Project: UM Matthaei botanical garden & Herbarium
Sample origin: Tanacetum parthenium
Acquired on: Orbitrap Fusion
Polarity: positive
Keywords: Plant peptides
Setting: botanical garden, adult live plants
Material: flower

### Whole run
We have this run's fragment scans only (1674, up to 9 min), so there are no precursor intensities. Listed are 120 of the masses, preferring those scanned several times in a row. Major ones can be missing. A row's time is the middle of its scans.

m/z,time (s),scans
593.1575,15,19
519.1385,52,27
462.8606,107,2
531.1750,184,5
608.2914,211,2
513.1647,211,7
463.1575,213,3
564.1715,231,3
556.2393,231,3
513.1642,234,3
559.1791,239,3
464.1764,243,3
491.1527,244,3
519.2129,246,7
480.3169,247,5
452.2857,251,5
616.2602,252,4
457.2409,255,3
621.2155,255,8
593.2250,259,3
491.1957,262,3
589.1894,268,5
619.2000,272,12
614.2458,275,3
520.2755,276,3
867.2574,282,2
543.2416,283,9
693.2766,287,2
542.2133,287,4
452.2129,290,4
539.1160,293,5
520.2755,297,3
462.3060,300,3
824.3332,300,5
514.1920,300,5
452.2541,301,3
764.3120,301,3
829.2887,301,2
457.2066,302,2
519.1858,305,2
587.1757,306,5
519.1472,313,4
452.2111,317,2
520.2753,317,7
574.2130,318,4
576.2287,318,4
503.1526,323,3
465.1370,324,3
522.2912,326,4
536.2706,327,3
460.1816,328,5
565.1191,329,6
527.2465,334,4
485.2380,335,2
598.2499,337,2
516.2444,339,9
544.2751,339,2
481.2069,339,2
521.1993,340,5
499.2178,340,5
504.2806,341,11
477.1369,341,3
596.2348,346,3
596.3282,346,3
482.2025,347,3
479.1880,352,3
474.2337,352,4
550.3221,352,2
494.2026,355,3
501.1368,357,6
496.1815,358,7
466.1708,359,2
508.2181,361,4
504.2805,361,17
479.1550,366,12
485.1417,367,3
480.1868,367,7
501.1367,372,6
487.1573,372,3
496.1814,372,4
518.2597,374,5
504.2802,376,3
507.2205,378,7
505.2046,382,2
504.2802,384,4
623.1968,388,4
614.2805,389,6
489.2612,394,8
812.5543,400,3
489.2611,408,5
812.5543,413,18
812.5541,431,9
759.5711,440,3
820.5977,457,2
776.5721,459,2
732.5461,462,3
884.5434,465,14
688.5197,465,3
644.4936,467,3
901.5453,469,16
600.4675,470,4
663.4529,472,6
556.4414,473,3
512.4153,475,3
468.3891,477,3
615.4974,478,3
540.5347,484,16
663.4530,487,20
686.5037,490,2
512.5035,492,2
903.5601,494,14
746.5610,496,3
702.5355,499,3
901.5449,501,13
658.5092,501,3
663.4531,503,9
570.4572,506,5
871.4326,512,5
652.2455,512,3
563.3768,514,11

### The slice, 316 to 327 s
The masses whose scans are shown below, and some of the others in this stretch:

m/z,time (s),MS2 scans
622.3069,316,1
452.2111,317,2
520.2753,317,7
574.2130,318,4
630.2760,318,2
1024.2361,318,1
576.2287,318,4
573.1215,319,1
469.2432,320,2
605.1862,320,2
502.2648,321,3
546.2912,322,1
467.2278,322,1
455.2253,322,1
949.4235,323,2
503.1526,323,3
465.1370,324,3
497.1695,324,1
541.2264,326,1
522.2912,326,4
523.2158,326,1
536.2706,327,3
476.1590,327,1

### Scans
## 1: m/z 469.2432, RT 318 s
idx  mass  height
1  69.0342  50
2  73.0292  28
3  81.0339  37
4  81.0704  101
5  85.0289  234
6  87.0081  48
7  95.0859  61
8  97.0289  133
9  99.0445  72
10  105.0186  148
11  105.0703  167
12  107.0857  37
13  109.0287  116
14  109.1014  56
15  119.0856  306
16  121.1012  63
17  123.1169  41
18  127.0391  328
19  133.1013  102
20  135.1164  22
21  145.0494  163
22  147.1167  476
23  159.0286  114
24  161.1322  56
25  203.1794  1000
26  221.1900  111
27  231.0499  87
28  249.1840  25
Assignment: Composition C24H37O9+; not identified further.
Assigned peaks: 231.0499 = C9H11O7+ | 221.1900 = C15H25O+ | 203.1794 = C15H23+ | 161.1322 = C12H17+ | 159.0286 = C6H7O5+ | 147.1167 = C11H15+ | 145.0494 = C6H9O4+ | 133.1013 = C10H13+ | 127.0391 = C6H7O3+ | 123.1169 = C9H15+ | 121.1012 = C9H13+ | 119.0856 = C9H11+ | 109.1014 = C8H13+ | 109.0287 = C6H5O2+ | 105.0703 = C8H9+ | 105.0186 = C3H5O4+ | 99.0445 = C5H7O2+ | 97.0289 = C5H5O2+ | 95.0859 = C7H11+ | 87.0081 = C3H3O3+ | 85.0289 = C4H5O2+ | 81.0704 = C6H9+ | 69.0342 = C4H5O+

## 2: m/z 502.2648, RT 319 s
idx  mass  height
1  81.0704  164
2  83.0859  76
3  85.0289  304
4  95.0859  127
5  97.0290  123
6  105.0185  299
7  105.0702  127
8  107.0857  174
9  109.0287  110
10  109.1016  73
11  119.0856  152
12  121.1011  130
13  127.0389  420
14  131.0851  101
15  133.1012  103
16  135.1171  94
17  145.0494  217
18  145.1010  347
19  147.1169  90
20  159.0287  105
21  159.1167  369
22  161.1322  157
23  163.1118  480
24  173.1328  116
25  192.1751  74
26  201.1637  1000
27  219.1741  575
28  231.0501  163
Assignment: Likely formula C24H36O10 ([M+NH4]+, ion C24H40NO10+). Likely class: Prenol lipids.
Assigned peaks: 231.0501 = C9H11O7+ | 219.1741 = C15H23O+ | 201.1637 = C15H21+ | 192.1751 = C13H22N+ | 173.1328 = C13H17+ | 163.1118 = C11H15O+ | 161.1322 = C12H17+ | 159.1167 = C12H15+ | 159.0287 = C6H7O5+ | 147.1169 = C11H15+ | 145.1010 = C11H13+ | 145.0494 = C6H9O4+ | 135.1171 = C10H15+ | 133.1012 = C10H13+ | 131.0851 = C10H11+ | 127.0389 = C6H7O3+ | 121.1011 = C9H13+ | 119.0856 = C9H11+ | 109.1016 = C8H13+ | 109.0287 = C6H5O2+ | 107.0857 = C8H11+ | 105.0702 = C8H9+ | 105.0185 = C3H5O4+ | 97.0290 = C5H5O2+ | 95.0859 = C7H11+ | 85.0289 = C4H5O2+ | 83.0859 = C6H11+ | 81.0704 = C6H9+

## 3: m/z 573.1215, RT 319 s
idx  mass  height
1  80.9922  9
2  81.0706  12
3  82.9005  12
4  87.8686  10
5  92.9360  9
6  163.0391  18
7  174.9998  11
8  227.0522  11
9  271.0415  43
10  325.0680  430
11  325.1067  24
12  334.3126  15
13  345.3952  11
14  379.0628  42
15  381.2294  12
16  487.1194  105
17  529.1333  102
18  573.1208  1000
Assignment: Likely formula C25H26O14 ([M+Na]+, ion C25H26NaO14+).
Assigned peaks: 573.1208 = precursor | 529.1333 = C24H26NaO12+ loss of CO2 | 487.1194 = C22H24NaO11+ loss of C3H2O3 | 379.0628 = C15H16NaO10+ | 325.0680 = C16H14NaO6+ | 271.0415 = C9H12NaO8+ | 163.0391 = C9H7O3+

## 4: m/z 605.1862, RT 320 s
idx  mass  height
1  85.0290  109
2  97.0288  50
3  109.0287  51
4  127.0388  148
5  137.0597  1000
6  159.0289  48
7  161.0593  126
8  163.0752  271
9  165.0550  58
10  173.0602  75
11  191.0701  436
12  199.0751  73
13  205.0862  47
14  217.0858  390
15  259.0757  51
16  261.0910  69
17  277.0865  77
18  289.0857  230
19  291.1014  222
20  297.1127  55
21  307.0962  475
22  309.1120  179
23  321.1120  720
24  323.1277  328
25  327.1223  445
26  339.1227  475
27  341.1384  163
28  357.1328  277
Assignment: Likely formula C29H32O14 ([M+H]+, ion C29H33O14+).
Assigned peaks: 357.1328 = C20H21O6+ | 341.1384 = C20H21O5+ | 339.1227 = C20H19O5+ | 327.1223 = C19H19O5+ | 323.1277 = C20H19O4+ | 321.1120 = C20H17O4+ | 309.1120 = C19H17O4+ | 307.0962 = C19H15O4+ | 297.1127 = C18H17O4+ | 291.1014 = C19H15O3+ | 289.0857 = C19H13O3+ | 277.0865 = C18H13O3+ | 261.0910 = C18H13O2+ | 259.0757 = C18H11O2+ | 217.0858 = C13H13O3+ | 205.0862 = C12H13O3+ | 199.0751 = C13H11O2+ | 191.0701 = C11H11O3+ | 173.0602 = C11H9O2+ | 165.0550 = C9H9O3+ | 163.0752 = C10H11O2+ | 161.0593 = C10H9O2+ | 159.0289 = C6H7O5+ | 137.0597 = C8H9O2+ | 127.0388 = C6H7O3+ | 109.0287 = C6H5O2+ | 97.0288 = C5H5O2+ | 85.0290 = C4H5O2+

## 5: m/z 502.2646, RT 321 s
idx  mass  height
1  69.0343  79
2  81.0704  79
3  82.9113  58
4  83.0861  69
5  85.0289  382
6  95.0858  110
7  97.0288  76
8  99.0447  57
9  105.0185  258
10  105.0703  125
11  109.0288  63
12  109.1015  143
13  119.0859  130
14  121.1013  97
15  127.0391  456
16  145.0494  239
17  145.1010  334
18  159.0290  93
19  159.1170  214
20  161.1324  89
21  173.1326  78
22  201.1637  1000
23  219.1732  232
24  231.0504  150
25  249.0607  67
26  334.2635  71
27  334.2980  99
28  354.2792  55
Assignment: Likely formula C24H36O10 ([M+NH4]+, ion C24H40NO10+).
Assigned peaks: 249.0607 = C9H13O8+ | 231.0504 = C9H11O7+ | 201.1637 = C15H21+ | 173.1326 = C13H17+ | 161.1324 = C12H17+ | 159.1170 = C12H15+ | 159.0290 = C6H7O5+ | 145.1010 = C11H13+ | 145.0494 = C6H9O4+ | 127.0391 = C6H7O3+ | 121.1013 = C9H13+ | 119.0859 = C9H11+ | 109.1015 = C8H13+ | 109.0288 = C6H5O2+ | 105.0703 = C8H9+ | 105.0185 = C3H5O4+ | 99.0447 = C5H7O2+ | 97.0288 = C5H5O2+ | 95.0858 = C7H11+ | 85.0289 = C4H5O2+ | 83.0861 = C6H11+ | 81.0704 = C6H9+ | 69.0343 = C4H5O+

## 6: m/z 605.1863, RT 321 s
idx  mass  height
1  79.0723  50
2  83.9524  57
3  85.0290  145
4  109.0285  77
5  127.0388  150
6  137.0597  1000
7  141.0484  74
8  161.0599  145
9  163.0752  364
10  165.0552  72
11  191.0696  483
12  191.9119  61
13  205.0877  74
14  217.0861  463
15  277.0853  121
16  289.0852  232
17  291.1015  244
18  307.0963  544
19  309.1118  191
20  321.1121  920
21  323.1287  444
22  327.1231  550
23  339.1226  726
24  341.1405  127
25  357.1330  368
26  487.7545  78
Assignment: Likely formula C29H32O14 ([M+H]+, ion C29H33O14+).
Assigned peaks: 357.1330 = C20H21O6+ | 341.1405 = C20H21O5+ | 339.1226 = C20H19O5+ | 327.1231 = C19H19O5+ | 323.1287 = C20H19O4+ | 321.1121 = C20H17O4+ | 309.1118 = C19H17O4+ | 307.0963 = C19H15O4+ | 291.1015 = C19H15O3+ | 289.0852 = C19H13O3+ | 277.0853 = C18H13O3+ | 217.0861 = C13H13O3+ | 191.0696 = C11H11O3+ | 165.0552 = C9H9O3+ | 163.0752 = C10H11O2+ | 161.0599 = C10H9O2+ | 137.0597 = C8H9O2+ | 127.0388 = C6H7O3+ | 109.0285 = C6H5O2+ | 85.0290 = C4H5O2+

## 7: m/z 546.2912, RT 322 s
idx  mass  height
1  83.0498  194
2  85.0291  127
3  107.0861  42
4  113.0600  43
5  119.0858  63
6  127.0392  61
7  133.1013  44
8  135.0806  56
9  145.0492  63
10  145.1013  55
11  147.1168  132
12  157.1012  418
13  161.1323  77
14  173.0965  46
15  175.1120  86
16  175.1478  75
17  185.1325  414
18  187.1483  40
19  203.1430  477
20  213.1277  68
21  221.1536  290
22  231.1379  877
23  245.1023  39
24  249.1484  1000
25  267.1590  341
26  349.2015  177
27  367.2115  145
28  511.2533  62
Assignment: Likely formula C26H40O11 ([M+NH4]+, ion C26H44NO11+).
Assigned peaks: 511.2533 = C26H39O10+ loss of H2O + NH3 | 367.2115 = C20H31O6+ | 349.2015 = C20H29O5+ | 267.1590 = C15H23O4+ | 249.1484 = C15H21O3+ | 231.1379 = C15H19O2+ | 221.1536 = C14H21O2+ | 213.1277 = C15H17O+ | 203.1430 = C14H19O+ | 187.1483 = C14H19+ | 185.1325 = C14H17+ | 175.1478 = C13H19+ | 175.1120 = C12H15O+ | 173.0965 = C12H13O+ | 161.1323 = C12H17+ | 157.1012 = C12H13+ | 147.1168 = C11H15+ | 145.1013 = C11H13+ | 145.0492 = C6H9O4+ | 135.0806 = C9H11O+ | 133.1013 = C10H13+ | 127.0392 = C6H7O3+ | 119.0858 = C9H11+ | 113.0600 = C6H9O2+ | 107.0861 = C8H11+ | 85.0291 = C4H5O2+ | 83.0498 = C5H7O+

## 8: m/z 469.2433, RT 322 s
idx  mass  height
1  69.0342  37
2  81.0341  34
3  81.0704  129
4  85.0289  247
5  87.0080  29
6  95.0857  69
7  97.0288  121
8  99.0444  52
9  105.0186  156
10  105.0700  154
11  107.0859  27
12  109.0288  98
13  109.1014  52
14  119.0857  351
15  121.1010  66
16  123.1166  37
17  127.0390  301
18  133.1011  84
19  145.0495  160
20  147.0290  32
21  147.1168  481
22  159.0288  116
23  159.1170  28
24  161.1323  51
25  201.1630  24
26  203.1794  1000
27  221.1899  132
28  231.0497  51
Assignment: Composition C24H37O9+; not identified further.
Assigned peaks: 231.0497 = C9H11O7+ | 221.1899 = C15H25O+ | 203.1794 = C15H23+ | 161.1323 = C12H17+ | 159.0288 = C6H7O5+ | 147.1168 = C11H15+ | 145.0495 = C6H9O4+ | 133.1011 = C10H13+ | 127.0390 = C6H7O3+ | 121.1010 = C9H13+ | 119.0857 = C9H11+ | 109.1014 = C8H13+ | 109.0288 = C6H5O2+ | 105.0700 = C8H9+ | 105.0186 = C3H5O4+ | 99.0444 = C5H7O2+ | 97.0288 = C5H5O2+ | 95.0857 = C7H11+ | 85.0289 = C4H5O2+ | 81.0704 = C6H9+

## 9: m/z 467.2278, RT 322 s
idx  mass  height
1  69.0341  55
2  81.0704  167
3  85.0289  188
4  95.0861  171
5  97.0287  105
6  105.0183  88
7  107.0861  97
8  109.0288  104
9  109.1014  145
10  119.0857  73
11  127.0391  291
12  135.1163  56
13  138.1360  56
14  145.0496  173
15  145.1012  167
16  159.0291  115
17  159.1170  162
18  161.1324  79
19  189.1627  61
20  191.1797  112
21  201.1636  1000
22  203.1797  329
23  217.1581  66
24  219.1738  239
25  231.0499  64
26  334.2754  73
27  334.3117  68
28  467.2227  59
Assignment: Composition C24H35O9+; not identified further. A better scan would help confirm this.
Assigned peaks: 467.2227 = precursor | 231.0499 = C9H11O7+ | 219.1738 = C15H23O+ | 217.1581 = C15H21O+ | 203.1797 = C15H23+ | 201.1636 = C15H21+ | 191.1797 = C14H23+ | 161.1324 = C12H17+ | 159.1170 = C12H15+ | 159.0291 = C6H7O5+ | 145.1012 = C11H13+ | 145.0496 = C6H9O4+ | 135.1163 = C10H15+ | 127.0391 = C6H7O3+ | 119.0857 = C9H11+ | 109.1014 = C8H13+ | 109.0288 = C6H5O2+ | 107.0861 = C8H11+ | 105.0183 = C3H5O4+ | 97.0287 = C5H5O2+ | 95.0861 = C7H11+ | 85.0289 = C4H5O2+ | 81.0704 = C6H9+ | 69.0341 = C4H5O+

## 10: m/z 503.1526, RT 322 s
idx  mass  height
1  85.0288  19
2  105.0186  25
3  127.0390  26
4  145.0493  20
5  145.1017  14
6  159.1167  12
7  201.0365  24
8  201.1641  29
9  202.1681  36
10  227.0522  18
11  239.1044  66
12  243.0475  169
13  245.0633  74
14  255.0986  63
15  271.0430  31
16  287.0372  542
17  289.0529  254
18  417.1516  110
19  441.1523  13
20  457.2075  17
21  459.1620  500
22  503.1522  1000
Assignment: Likely formula C23H28O11 ([M+Na]+, ion C23H28NaO11+).
Assigned peaks: 503.1522 = precursor | 459.1620 = C22H28NaO9+ loss of CO2 | 417.1516 = C20H26NaO8+ loss of C3H2O3 | 289.0529 = C9H14NaO9+ | 287.0372 = C9H12NaO9+ | 271.0430 = C9H12NaO8+ | 255.0986 = C14H16NaO3+ | 245.0633 = C8H14NaO7+ | 243.0475 = C8H12NaO7+ | 239.1044 = C14H16NaO2+ | 201.1641 = C15H21+ | 201.0365 = C6H10NaO6+ | 127.0390 = C6H7O3+ | 105.0186 = C3H5O4+

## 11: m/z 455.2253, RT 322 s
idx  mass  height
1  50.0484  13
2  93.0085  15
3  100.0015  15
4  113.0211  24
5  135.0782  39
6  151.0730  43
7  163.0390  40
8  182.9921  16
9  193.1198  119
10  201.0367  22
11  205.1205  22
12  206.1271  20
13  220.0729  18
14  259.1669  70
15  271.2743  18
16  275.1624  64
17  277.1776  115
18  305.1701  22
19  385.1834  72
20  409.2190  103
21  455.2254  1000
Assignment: Best ion formula, uncertain: C21H36NaO9+.
Assigned peaks: 455.2254 = precursor | 409.2190 = C20H34NaO7+ loss of CH2O2 | 385.1834 = C17H30NaO8+ loss of C4H6O | 277.1776 = C15H26NaO3+ | 275.1624 = C15H24NaO3+ | 259.1669 = C15H24NaO2+ | 220.0729 = C12H12O4+• | 205.1205 = C11H18NaO2+ | 201.0367 = C6H10NaO6+ | 193.1198 = C10H18NaO2+ | 163.0390 = C9H7O3+ | 151.0730 = C7H12NaO2+ | 135.0782 = C7H12NaO+ | 113.0211 = C3H6NaO3+

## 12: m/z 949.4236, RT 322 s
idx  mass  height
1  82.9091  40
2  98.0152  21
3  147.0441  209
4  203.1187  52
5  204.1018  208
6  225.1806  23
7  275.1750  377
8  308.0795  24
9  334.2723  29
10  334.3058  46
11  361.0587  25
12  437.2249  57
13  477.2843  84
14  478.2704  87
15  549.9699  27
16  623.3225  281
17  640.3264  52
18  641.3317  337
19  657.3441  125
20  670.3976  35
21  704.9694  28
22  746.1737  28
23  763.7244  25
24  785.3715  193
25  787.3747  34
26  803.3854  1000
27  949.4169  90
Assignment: Likely formula C52H60N4O13 ([M+H]+, ion C52H61N4O13+).
Assigned peaks: 949.4169 = precursor | 803.3854 = C43H55N4O11+ | 478.2704 = C28H36N3O4+ | 334.3058 = C17H40N3O3+ | 275.1750 = C16H23N2O2+ | 204.1018 = C12H14NO2+ | 203.1187 = C12H15N2O+ | 147.0441 = C9H7O2+

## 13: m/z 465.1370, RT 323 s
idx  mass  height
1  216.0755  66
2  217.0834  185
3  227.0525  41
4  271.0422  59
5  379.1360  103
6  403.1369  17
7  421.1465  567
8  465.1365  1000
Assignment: Likely formula C20H26O11 ([M+Na]+, ion C20H26NaO11+).
Assigned peaks: 465.1365 = precursor | 421.1465 = C19H26NaO9+ loss of CO2 | 379.1360 = C17H24NaO8+ loss of C3H2O3 | 271.0422 = C9H12NaO8+ | 227.0525 = C8H12NaO6+ | 217.0834 = C11H14NaO3+ | 216.0755 = C11H13NaO3+•
Structure candidates for C20H26O11 [M+Na]+, most likely first: 18% CC=Cc1cc(OC)c(OC2OC(COC(=O)CC(=O)O)C(O)C(O)C2O)c(OC)c1 (in silico) | 82% other

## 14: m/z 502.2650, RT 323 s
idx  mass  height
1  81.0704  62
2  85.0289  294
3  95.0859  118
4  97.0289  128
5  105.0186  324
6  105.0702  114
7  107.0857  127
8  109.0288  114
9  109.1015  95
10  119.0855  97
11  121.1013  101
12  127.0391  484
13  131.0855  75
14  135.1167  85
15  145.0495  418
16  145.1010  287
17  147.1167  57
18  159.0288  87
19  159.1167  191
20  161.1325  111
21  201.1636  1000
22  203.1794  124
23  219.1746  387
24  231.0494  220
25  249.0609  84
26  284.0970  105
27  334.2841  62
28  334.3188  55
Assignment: Likely formula C24H36O10 ([M+NH4]+, ion C24H40NO10+).
Assigned peaks: 284.0970 = C9H18NO9+ | 249.0609 = C9H13O8+ | 231.0494 = C9H11O7+ | 219.1746 = C15H23O+ | 203.1794 = C15H23+ | 201.1636 = C15H21+ | 161.1325 = C12H17+ | 159.1167 = C12H15+ | 159.0288 = C6H7O5+ | 147.1167 = C11H15+ | 145.1010 = C11H13+ | 145.0495 = C6H9O4+ | 135.1167 = C10H15+ | 131.0855 = C10H11+ | 127.0391 = C6H7O3+ | 121.1013 = C9H13+ | 119.0855 = C9H11+ | 109.1015 = C8H13+ | 109.0288 = C6H5O2+ | 107.0857 = C8H11+ | 105.0702 = C8H9+ | 105.0186 = C3H5O4+ | 97.0289 = C5H5O2+ | 95.0859 = C7H11+ | 85.0289 = C4H5O2+ | 81.0704 = C6H9+

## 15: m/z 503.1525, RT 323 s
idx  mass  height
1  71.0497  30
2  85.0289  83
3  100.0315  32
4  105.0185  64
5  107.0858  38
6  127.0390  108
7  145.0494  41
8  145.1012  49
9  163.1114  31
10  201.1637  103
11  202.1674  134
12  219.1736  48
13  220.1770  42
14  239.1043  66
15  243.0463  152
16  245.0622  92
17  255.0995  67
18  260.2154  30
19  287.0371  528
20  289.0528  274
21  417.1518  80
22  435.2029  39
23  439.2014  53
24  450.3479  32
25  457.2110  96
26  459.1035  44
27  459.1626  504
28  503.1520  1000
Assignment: Likely formula C23H28O11 ([M+Na]+, ion C23H28NaO11+).
Assigned peaks: 503.1520 = precursor | 459.1626 = C22H28NaO9+ loss of CO2 | 417.1518 = C20H26NaO8+ loss of C3H2O3 | 289.0528 = C9H14NaO9+ | 287.0371 = C9H12NaO9+ | 255.0995 = C14H16NaO3+ | 245.0622 = C8H14NaO7+ | 239.1043 = C14H16NaO2+ | 219.1736 = C15H23O+ | 201.1637 = C15H21+ | 163.1114 = C11H15O+ | 145.1012 = C11H13+ | 145.0494 = C6H9O4+ | 127.0390 = C6H7O3+ | 107.0858 = C8H11+ | 105.0185 = C3H5O4+ | 85.0289 = C4H5O2+ | 71.0497 = C4H7O+

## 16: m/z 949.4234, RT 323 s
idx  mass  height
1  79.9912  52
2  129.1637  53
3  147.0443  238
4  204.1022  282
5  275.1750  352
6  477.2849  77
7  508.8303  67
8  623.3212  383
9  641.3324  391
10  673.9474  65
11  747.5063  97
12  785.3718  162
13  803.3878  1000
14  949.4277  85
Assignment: Likely formula C52H60N4O13 ([M+H]+, ion C52H61N4O13+).
Assigned peaks: 949.4277 = precursor | 275.1750 = C16H23N2O2+ | 204.1022 = C12H14NO2+ | 147.0443 = C9H7O2+ | 129.1637 = C9H21+

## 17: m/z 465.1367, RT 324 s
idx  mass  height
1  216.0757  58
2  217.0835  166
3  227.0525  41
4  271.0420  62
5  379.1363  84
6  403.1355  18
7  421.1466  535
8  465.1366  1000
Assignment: Likely formula C20H26O11 ([M+Na]+, ion C20H26NaO11+).
Assigned peaks: 465.1366 = precursor | 421.1466 = C19H26NaO9+ loss of CO2 | 379.1363 = C17H24NaO8+ loss of C3H2O3 | 271.0420 = C9H12NaO8+ | 227.0525 = C8H12NaO6+ | 217.0835 = C11H14NaO3+ | 216.0757 = C11H13NaO3+•
Structure candidates for C20H26O11 [M+Na]+, most likely first: 18% CC=Cc1cc(OC)c(OC2OC(COC(=O)CC(=O)O)C(O)C(O)C2O)c(OC)c1 (in silico) | 82% other

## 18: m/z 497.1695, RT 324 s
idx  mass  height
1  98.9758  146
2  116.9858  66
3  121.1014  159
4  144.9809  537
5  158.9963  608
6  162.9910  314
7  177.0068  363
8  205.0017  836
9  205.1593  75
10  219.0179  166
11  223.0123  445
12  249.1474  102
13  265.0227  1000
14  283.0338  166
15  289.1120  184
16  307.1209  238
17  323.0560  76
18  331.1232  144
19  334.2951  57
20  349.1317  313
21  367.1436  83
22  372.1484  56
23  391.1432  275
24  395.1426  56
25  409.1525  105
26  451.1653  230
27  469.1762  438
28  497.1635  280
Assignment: Losses from the precursor: CO to 469.1762, CH2O2 to 451.1653. Low-mass fragments fit 121.1014 C9H13+.

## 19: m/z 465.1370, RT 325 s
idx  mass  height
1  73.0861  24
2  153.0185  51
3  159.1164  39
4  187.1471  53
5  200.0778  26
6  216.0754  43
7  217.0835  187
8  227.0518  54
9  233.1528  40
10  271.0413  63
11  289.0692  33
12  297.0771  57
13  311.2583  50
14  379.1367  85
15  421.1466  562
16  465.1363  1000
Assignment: Likely formula C20H26O11 ([M+Na]+, ion C20H26NaO11+).
Assigned peaks: 465.1363 = precursor | 421.1466 = C19H26NaO9+ loss of CO2 | 379.1367 = C17H24NaO8+ loss of C3H2O3 | 297.0771 = C17H13O5+ | 289.0692 = C13H14NaO6+ | 233.1528 = C15H21O2+ | 227.0518 = C8H12NaO6+ | 217.0835 = C11H14NaO3+ | 159.1164 = C12H15+ | 153.0185 = C7H5O4+
Structure candidates for C20H26O11 [M+Na]+, most likely first: 18% CC=Cc1cc(OC)c(OC2OC(COC(=O)CC(=O)O)C(O)C(O)C2O)c(OC)c1 (in silico) | 82% other

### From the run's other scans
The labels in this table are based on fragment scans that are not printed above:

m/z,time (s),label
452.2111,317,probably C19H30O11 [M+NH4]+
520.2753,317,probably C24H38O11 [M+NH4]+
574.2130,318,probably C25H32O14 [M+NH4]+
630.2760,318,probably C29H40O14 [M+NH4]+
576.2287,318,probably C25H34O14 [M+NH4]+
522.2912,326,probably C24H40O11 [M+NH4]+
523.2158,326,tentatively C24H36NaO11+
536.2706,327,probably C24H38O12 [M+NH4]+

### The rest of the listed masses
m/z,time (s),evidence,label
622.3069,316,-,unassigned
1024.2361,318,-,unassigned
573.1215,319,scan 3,probably C25H26O14 [M+Na]+
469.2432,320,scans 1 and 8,C24H37O9+
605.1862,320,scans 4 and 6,probably C29H32O14 [M+H]+
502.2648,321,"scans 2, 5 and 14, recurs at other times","probably C24H36O10 [M+NH4]+ (perhaps background, or a peak's tail)"
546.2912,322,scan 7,probably C26H40O11 [M+NH4]+
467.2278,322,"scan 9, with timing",probably [M+H-2H2O]+ of the molecule that gives 520.2753 (C24H38O11)
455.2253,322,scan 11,tentatively C21H36NaO9+
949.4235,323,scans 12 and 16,probably C52H60N4O13 [M+H]+
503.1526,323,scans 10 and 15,probably C23H28O11 [M+Na]+
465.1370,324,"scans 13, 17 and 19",probably C20H26O11 [M+Na]+
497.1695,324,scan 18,unassigned
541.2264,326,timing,probably [M+Na]+ of the molecule that gives 536.2706 (C24H38O12)
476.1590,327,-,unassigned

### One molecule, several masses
- At 317 s, 2 masses probably come from one molecule, C24H38O11: 520.2753 [M+NH4]+ and 467.2278 [M+H-2H2O]+.
- At 327 s, 2 masses probably come from one molecule, C24H38O12: 536.2706 [M+NH4]+ and 541.2264 [M+Na]+.